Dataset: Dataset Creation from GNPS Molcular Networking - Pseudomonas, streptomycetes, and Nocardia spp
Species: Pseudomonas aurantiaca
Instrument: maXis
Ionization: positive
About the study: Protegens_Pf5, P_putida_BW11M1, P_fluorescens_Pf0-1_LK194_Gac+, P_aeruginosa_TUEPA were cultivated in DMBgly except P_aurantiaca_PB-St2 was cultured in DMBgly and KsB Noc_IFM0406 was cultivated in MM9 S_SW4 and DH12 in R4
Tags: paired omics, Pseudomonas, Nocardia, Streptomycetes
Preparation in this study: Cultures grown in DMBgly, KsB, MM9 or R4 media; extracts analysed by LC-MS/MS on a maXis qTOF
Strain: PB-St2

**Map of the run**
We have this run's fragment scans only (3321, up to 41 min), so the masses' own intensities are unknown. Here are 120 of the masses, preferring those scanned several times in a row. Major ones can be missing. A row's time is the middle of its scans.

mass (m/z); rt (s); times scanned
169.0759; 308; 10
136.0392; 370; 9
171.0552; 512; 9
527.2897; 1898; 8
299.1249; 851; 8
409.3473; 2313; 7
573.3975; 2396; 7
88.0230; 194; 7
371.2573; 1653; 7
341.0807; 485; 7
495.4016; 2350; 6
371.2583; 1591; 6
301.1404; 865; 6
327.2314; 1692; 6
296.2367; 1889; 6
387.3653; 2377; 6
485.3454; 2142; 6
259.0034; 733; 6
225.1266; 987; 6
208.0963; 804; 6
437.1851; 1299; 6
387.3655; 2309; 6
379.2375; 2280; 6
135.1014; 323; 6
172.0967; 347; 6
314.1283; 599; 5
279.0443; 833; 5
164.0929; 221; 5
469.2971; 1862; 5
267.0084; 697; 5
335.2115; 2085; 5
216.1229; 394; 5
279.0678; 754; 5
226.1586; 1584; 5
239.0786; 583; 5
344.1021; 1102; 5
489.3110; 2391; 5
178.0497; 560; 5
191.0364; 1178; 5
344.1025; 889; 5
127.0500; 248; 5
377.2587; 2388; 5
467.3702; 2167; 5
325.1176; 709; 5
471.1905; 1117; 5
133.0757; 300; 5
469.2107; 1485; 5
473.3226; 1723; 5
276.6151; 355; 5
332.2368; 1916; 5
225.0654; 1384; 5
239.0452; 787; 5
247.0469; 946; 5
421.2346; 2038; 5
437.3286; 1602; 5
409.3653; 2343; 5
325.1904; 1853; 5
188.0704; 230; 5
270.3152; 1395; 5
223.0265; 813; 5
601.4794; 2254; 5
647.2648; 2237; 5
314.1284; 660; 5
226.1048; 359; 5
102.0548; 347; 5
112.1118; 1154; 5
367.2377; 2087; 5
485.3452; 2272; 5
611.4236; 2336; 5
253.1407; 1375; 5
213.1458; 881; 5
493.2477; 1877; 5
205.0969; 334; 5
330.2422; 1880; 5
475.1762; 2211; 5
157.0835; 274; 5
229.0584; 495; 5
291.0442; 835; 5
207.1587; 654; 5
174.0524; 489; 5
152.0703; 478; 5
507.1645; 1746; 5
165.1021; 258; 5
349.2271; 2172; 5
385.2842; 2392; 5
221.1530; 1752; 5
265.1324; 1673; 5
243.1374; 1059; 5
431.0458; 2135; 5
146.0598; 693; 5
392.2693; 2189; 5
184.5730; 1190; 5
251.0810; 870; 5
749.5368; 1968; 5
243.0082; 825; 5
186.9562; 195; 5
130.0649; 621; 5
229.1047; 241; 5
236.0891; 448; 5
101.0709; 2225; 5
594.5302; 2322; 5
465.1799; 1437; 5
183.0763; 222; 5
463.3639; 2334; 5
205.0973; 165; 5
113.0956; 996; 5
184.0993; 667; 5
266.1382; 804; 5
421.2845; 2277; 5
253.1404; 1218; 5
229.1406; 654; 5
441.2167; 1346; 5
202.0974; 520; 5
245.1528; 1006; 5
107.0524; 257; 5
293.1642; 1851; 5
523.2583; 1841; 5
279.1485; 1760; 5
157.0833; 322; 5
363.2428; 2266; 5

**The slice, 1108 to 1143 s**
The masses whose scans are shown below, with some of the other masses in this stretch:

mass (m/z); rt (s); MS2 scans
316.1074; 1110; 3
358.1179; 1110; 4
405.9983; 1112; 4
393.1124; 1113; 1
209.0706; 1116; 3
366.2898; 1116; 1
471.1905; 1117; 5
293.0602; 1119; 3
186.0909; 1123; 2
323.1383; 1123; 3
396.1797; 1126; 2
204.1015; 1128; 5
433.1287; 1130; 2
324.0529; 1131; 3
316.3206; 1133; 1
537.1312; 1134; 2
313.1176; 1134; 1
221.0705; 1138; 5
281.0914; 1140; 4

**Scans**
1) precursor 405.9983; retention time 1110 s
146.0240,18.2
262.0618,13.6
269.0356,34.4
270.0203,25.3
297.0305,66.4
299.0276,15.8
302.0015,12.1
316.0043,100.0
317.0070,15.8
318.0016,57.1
Ion C17H10Cl2N3O5+, likely [M+H]+ of C17H9Cl2N3O5; structure open.
Peak assignments: m/z 316.0043 C15H8Cl2N3O+ (C2H2O4 lost); m/z 302.0015 C15H8Cl2N2O+•; m/z 297.0305 C15H8ClN3O2+•; m/z 262.0618 C15H8N3O2+

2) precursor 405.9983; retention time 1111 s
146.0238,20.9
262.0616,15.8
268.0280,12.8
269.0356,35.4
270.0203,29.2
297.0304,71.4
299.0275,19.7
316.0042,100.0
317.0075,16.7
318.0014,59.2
Ion C17H10Cl2N3O5+, likely [M+H]+ of C17H9Cl2N3O5; structure open.
Peak assignments: m/z 316.0042 C15H8Cl2N3O+ (C2H2O4 lost); m/z 297.0304 C15H8ClN3O2+•; m/z 268.0280 C14H7ClN3O+; m/z 262.0616 C15H8N3O2+

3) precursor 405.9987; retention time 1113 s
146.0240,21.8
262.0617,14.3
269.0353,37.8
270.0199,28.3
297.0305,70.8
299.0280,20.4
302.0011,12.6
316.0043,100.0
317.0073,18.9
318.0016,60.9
Ion C17H10Cl2N3O5+, likely [M+H]+ of C17H9Cl2N3O5; structure open.
Peak assignments: m/z 316.0043 C15H8Cl2N3O+ (C2H2O4 lost); m/z 302.0011 C15H8Cl2N2O+•; m/z 297.0305 C15H8ClN3O2+•; m/z 262.0617 C15H8N3O2+

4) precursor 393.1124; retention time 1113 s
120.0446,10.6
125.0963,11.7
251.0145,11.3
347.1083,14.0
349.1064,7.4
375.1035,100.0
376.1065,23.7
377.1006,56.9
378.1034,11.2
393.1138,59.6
Neutral losses: H2O to 375.1035, CH2O2 to 347.1083. No formula scored well. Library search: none.

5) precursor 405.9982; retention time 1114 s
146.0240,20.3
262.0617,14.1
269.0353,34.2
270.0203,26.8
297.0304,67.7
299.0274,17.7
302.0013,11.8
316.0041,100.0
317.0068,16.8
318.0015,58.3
Ion C17H10Cl2N3O5+, likely [M+H]+ of C17H9Cl2N3O5; structure open.
Peak assignments: m/z 316.0041 C15H8Cl2N3O+ (C2H2O4 lost); m/z 302.0013 C15H8Cl2N2O+•; m/z 297.0304 C15H8ClN3O2+•; m/z 262.0617 C15H8N3O2+

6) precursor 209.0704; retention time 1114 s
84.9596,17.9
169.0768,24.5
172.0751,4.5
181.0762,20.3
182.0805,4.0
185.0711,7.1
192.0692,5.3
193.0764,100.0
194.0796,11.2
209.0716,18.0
Composition C13H9N2O+; not identified further.

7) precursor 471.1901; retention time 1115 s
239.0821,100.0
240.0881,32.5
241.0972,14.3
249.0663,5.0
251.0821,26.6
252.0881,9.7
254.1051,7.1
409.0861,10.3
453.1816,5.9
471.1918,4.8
Ion C28H27N2O5+, likely [M+H]+ of C28H26N2O5; structure open.
Peak assignments: m/z 471.1918 precursor; m/z 453.1816 C28H25N2O4+ (H2O lost); m/z 251.0821 C15H11N2O2+; m/z 249.0663 C15H9N2O2+; m/z 241.0972 C14H13N2O2+; m/z 239.0821 C14H11N2O2+

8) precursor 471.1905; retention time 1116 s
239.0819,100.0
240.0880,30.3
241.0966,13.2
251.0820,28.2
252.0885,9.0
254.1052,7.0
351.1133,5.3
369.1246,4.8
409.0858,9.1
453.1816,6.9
Ion C28H27N2O5+, likely [M+H]+ of C28H26N2O5; structure open.
Peak assignments: m/z 453.1816 C28H25N2O4+ (H2O lost); m/z 369.1246 C23H17N2O3+; m/z 351.1133 C23H15N2O2+; m/z 252.0885 C12H14NO5+; m/z 251.0820 C15H11N2O2+; m/z 241.0966 C14H13N2O2+; m/z 239.0819 C14H11N2O2+

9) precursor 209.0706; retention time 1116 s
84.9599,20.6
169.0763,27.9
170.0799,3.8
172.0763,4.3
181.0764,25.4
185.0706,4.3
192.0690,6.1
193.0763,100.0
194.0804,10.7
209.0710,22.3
Composition C13H9N2O+; not identified further.

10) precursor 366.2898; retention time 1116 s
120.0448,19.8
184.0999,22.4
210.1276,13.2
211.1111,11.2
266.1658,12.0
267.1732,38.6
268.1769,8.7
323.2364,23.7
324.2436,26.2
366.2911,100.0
Neutral losses: C3H6 to 324.2436. Ranked ion formulas (unconfirmed): C24H36N3+, score 0.19. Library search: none.

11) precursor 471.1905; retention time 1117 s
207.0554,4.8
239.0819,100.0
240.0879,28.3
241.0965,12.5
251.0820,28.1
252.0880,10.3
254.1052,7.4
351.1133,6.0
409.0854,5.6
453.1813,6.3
Ion C28H27N2O5+, likely [M+H]+ of C28H26N2O5; structure open.
Peak assignments: m/z 453.1813 C28H25N2O4+ (H2O lost); m/z 351.1133 C23H15N2O2+; m/z 251.0820 C15H11N2O2+; m/z 241.0965 C14H13N2O2+; m/z 239.0819 C14H11N2O2+; m/z 207.0554 C13H7N2O+

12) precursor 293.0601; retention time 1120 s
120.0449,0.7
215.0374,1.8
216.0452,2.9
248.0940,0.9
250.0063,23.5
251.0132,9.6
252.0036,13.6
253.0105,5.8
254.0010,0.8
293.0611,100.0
Ion C15H15Cl2N2+, likely [M+H]+ of C15H14Cl2N2; structure open.
Peak assignments: m/z 293.0611 precursor; m/z 251.0132 C12H9Cl2N2+ (C3H6 lost); m/z 250.0063 C12H8Cl2N2+•; m/z 216.0452 C12H9ClN2+•; m/z 215.0374 C12H8ClN2+ (C3H7Cl lost)

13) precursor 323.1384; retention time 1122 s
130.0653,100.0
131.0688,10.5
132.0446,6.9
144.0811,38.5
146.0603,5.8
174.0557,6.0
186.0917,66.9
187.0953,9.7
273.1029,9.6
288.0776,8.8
Ion C19H19N2O3+, likely [M+H]+ of C19H18N2O3; structure open.
Peak assignments: m/z 273.1029 C18H13N2O+; m/z 186.0917 C12H12NO+; m/z 174.0557 C10H8NO2+; m/z 146.0603 C9H8NO+; m/z 144.0811 C10H10N+; m/z 132.0446 C8H6NO+; m/z 130.0653 C9H8N+

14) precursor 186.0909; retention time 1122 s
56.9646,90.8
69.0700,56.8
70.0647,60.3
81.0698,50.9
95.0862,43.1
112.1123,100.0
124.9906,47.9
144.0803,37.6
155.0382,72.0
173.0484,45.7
Reads as calcium adduct ion (CaC6H16N3O+).

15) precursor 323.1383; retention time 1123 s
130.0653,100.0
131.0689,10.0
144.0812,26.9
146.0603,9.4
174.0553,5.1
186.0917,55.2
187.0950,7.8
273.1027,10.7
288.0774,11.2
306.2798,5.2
Ion C19H19N2O3+, likely [M+H]+ of C19H18N2O3; structure open.
Peak assignments: m/z 273.1027 C18H13N2O+; m/z 186.0917 C12H12NO+; m/z 174.0553 C10H8NO2+; m/z 146.0603 C9H8NO+; m/z 144.0812 C10H10N+; m/z 130.0653 C9H8N+

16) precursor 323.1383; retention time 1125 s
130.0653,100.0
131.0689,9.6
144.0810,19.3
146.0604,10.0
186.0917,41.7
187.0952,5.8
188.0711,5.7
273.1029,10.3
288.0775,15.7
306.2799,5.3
Ion C19H19N2O3+, likely [M+H]+ of C19H18N2O3; structure open.
Peak assignments: m/z 273.1029 C18H13N2O+; m/z 188.0711 C11H10NO2+; m/z 186.0917 C12H12NO+; m/z 146.0604 C9H8NO+; m/z 144.0810 C10H10N+; m/z 130.0653 C9H8N+

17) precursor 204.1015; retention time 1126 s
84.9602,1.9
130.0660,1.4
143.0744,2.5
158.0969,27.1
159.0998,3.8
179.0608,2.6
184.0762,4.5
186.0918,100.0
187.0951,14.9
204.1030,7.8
Ion C12H14NO2+, likely [M+H]+ of C12H13NO2; structure open.
Peak assignments: m/z 204.1030 precursor; m/z 186.0918 C12H12NO+ (H2O lost); m/z 158.0969 C11H12N+ (CH2O2 lost)

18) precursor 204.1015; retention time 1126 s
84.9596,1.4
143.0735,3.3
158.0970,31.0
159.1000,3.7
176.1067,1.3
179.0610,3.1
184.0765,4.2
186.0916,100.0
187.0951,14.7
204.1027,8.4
Ion C12H14NO2+, likely [M+H]+ of C12H13NO2; structure open.
Peak assignments: m/z 204.1027 precursor; m/z 186.0916 C12H12NO+ (H2O lost); m/z 158.0970 C11H12N+ (CH2O2 lost)

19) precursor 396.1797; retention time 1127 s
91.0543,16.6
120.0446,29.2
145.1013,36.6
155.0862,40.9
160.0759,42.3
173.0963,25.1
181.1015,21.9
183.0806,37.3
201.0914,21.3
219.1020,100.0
Reads as calcium adduct ion (CaC17H30N3O5+).

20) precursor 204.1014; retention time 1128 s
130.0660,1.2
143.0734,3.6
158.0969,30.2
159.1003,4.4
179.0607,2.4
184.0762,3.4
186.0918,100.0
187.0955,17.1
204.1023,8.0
Ion C12H14NO2+, likely [M+H]+ of C12H13NO2; structure open.
Peak assignments: m/z 204.1023 precursor; m/z 186.0918 C12H12NO+ (H2O lost); m/z 158.0969 C11H12N+ (CH2O2 lost)

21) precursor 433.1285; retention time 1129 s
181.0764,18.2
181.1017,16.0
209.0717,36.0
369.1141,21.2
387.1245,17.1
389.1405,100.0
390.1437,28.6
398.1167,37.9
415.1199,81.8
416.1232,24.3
Ion C26H17N4O3+, likely [M+H]+ of C26H16N4O3; structure open.
Peak assignments: m/z 415.1199 C26H15N4O2+ (H2O lost); m/z 398.1167 C26H14N4O+•; m/z 389.1405 C25H17N4O+ (CO2 lost); m/z 387.1245 C25H15N4O+ (CH2O2 lost); m/z 369.1141 C25H13N4+ (CH2O2 + H2O lost); m/z 209.0717 C13H9N2O+; m/z 181.0764 C12H9N2+

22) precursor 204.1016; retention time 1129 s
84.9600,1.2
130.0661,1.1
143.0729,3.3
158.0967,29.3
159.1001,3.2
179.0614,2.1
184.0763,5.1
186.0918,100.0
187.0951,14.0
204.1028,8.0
Ion C12H14NO2+, likely [M+H]+ of C12H13NO2; structure open.
Peak assignments: m/z 204.1028 precursor; m/z 186.0918 C12H12NO+ (H2O lost); m/z 158.0967 C11H12N+ (CH2O2 lost)

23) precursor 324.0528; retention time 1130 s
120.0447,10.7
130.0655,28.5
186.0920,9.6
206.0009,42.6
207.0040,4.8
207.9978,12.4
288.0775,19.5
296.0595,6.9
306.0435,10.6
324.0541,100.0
Ion C17H11ClN3O2+, likely [M+H]+ of C17H10ClN3O2; structure open.
Peak assignments: m/z 324.0541 precursor; m/z 306.0435 C17H9ClN3O+ (H2O lost); m/z 296.0595 C16H11ClN3O+ (CO lost); m/z 288.0775 C17H10N3O2+ (HCl lost); m/z 206.0009 C10H5ClNO2+; m/z 130.0655 C9H8N+; m/z 120.0447 C7H6NO+

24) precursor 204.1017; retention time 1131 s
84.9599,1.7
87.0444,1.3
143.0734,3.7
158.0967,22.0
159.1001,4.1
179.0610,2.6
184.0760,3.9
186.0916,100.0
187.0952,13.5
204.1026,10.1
Ion C12H14NO2+, likely [M+H]+ of C12H13NO2; structure open.
Peak assignments: m/z 204.1026 precursor; m/z 186.0916 C12H12NO+ (H2O lost); m/z 158.0967 C11H12N+ (CH2O2 lost)

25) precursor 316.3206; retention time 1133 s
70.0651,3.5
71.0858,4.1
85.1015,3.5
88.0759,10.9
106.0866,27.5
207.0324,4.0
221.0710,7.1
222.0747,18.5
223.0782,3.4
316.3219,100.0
Ion C19H42NO2+, likely [M+H]+ of C19H41NO2; structure open.
Peak assignments: m/z 316.3219 precursor; m/z 106.0866 C4H12NO2+; m/z 88.0759 C4H10NO+; m/z 85.1015 C6H13+; m/z 71.0858 C5H11+; m/z 70.0651 C4H8N+
Structure candidates, most likely first: 14% 2-[2-hydroxyethyl(pentadecyl)amino]ethanol, CCCCCCCCCCCCCCCN(CCO)CCO as [M+H]+; 12% FA 19:0, CCCCCCCCCCCCCCCCCCC(=O)O as [M+NH4]+; 10% Methyl stearate, CCCCCCCCCCCCCCCCCC(=O)OC as [M+NH4]+; 64% other

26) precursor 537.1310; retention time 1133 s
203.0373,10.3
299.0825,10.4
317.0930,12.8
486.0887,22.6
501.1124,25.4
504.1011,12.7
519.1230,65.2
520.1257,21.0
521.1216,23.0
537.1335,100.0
Neutral losses: H2O to 519.1230, 2 H2O to 501.1124. No formula scored well. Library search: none.

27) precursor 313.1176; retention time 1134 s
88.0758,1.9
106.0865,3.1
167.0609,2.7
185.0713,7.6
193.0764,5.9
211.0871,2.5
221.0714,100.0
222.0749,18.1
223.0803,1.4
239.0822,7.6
Tentative composition C17H17N2O4+.
Peak assignments: m/z 239.0822 C14H11N2O2+ (C3H6O2 lost); m/z 221.0714 C14H9N2O+ (C3H8O3 lost); m/z 193.0764 C13H9N2+; m/z 185.0713 C11H9N2O+
Structure candidates for C17H16N2O4 [M+H]+, most likely first: 17% methyl 1-(methyl propionate)-beta-carboline-3-carboxylate, COC(=O)CCc1nc(C(=O)OC)cc2c1[nH]c1ccccc12; 83% other

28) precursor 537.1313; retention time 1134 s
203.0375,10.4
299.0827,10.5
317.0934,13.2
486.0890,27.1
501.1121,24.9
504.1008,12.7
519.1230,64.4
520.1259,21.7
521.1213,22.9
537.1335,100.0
C20H22FN8O7S+ fits the precursor's mass; [M+H]+ of C20H21FN8O7S. Structure not assigned.
Peak assignments: m/z 537.1335 precursor; m/z 519.1230 C20H20FN8O6S+ (H2O lost); m/z 504.1008 C19H17FN8O6S+•; m/z 501.1121 C20H18FN8O5S+ (2 H2O lost); m/z 486.0890 C19H15FN8O5S+•

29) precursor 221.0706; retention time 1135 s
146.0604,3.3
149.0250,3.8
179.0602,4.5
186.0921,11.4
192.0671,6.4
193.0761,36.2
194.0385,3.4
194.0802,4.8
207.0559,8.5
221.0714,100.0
Ion C14H9N2O+, likely [M+H]+ of C14H8N2O; structure open.
Peak assignments: m/z 221.0714 precursor; m/z 207.0559 C13H7N2O+ (CH2 lost); m/z 193.0761 C13H9N2+ (CO lost); m/z 179.0602 C12H7N2+ (C2H2O lost)

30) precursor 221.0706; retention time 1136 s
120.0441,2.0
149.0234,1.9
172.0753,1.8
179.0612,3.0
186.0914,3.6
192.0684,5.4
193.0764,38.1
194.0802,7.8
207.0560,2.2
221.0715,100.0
Ion C14H9N2O+, likely [M+H]+ of C14H8N2O; structure open.
Peak assignments: m/z 221.0715 precursor; m/z 207.0560 C13H7N2O+ (CH2 lost); m/z 193.0764 C13H9N2+ (CO lost); m/z 192.0684 C13H8N2+•; m/z 179.0612 C12H7N2+ (C2H2O lost)

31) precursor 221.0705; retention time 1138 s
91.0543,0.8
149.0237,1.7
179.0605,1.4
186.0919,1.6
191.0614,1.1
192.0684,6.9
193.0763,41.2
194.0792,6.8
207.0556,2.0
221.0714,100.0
Composition C14H9N2O+; not identified further.
Peak assignments: m/z 221.0714 precursor; m/z 207.0556 C13H7N2O+ (CH2 lost); m/z 193.0763 C13H9N2+ (CO lost); m/z 192.0684 C13H8N2+•

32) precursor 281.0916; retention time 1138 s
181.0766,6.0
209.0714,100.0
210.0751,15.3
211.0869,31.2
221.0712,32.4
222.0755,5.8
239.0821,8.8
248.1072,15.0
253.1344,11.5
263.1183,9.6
Ion C16H13N2O3+, likely [M+H]+ of C16H12N2O3; structure open.
Peak assignments: m/z 239.0821 C14H11N2O2+ (C2H2O lost); m/z 221.0712 C14H9N2O+ (C2H4O2 lost); m/z 211.0869 C13H11N2O+ (C3H2O2 lost); m/z 209.0714 C13H9N2O+ (C3H4O2 lost); m/z 181.0766 C12H9N2+

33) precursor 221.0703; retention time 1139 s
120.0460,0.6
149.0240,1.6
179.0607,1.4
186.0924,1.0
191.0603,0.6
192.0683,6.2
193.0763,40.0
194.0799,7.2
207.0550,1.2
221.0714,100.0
Composition C14H9N2O+; not identified further.
Peak assignments: m/z 221.0714 precursor; m/z 193.0763 C13H9N2+ (CO lost); m/z 192.0683 C13H8N2+•

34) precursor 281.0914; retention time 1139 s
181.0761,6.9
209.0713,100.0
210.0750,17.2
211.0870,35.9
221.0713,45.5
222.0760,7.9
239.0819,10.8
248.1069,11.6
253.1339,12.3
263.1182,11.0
Ion C16H13N2O3+, likely [M+H]+ of C16H12N2O3; structure open.
Peak assignments: m/z 239.0819 C14H11N2O2+ (C2H2O lost); m/z 221.0713 C14H9N2O+ (C2H4O2 lost); m/z 211.0870 C13H11N2O+ (C3H2O2 lost); m/z 209.0713 C13H9N2O+ (C3H4O2 lost); m/z 181.0761 C12H9N2+

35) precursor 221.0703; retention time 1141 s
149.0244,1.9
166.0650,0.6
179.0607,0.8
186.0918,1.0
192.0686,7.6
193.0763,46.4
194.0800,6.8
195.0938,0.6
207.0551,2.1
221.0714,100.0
Composition C14H9N2O+; not identified further.
Peak assignments: m/z 221.0714 precursor; m/z 207.0551 C13H7N2O+ (CH2 lost); m/z 193.0763 C13H9N2+ (CO lost); m/z 192.0686 C13H8N2+•

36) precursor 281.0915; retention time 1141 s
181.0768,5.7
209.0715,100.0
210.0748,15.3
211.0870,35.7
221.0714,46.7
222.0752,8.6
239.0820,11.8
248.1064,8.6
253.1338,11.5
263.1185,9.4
Ion C16H13N2O3+, likely [M+H]+ of C16H12N2O3; structure open.
Peak assignments: m/z 239.0820 C14H11N2O2+ (C2H2O lost); m/z 221.0714 C14H9N2O+ (C2H4O2 lost); m/z 211.0870 C13H11N2O+ (C3H2O2 lost); m/z 209.0715 C13H9N2O+ (C3H4O2 lost); m/z 181.0768 C12H9N2+

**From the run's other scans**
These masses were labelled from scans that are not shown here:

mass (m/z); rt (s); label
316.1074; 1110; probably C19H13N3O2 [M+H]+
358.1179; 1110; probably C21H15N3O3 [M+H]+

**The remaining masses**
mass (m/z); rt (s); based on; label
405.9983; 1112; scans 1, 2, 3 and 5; probably C17H9Cl2N3O5 [M+H]+
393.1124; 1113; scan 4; unknown
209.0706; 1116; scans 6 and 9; probably C13H9N2O+
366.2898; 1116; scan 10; unknown
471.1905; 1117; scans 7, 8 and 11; probably C28H26N2O5 [M+H]+
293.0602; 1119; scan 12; probably C15H14Cl2N2 [M+H]+
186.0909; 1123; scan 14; probably a calcium adduct ion
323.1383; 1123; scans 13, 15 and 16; probably C19H18N2O3 [M+H]+
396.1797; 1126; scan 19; probably a calcium adduct ion
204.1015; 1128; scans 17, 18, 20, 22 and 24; probably C12H13NO2 [M+H]+
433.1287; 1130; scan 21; probably C26H16N4O3 [M+H]+
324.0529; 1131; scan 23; probably C17H10ClN3O2 [M+H]+
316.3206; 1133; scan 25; probably C19H41NO2 [M+H]+
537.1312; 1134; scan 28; probably C20H21FN8O7S [M+H]+
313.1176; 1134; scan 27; tentatively C17H17N2O4+
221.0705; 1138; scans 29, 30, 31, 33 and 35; probably C14H8N2O [M+H]+
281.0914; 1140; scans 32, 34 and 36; probably C16H12N2O3 [M+H]+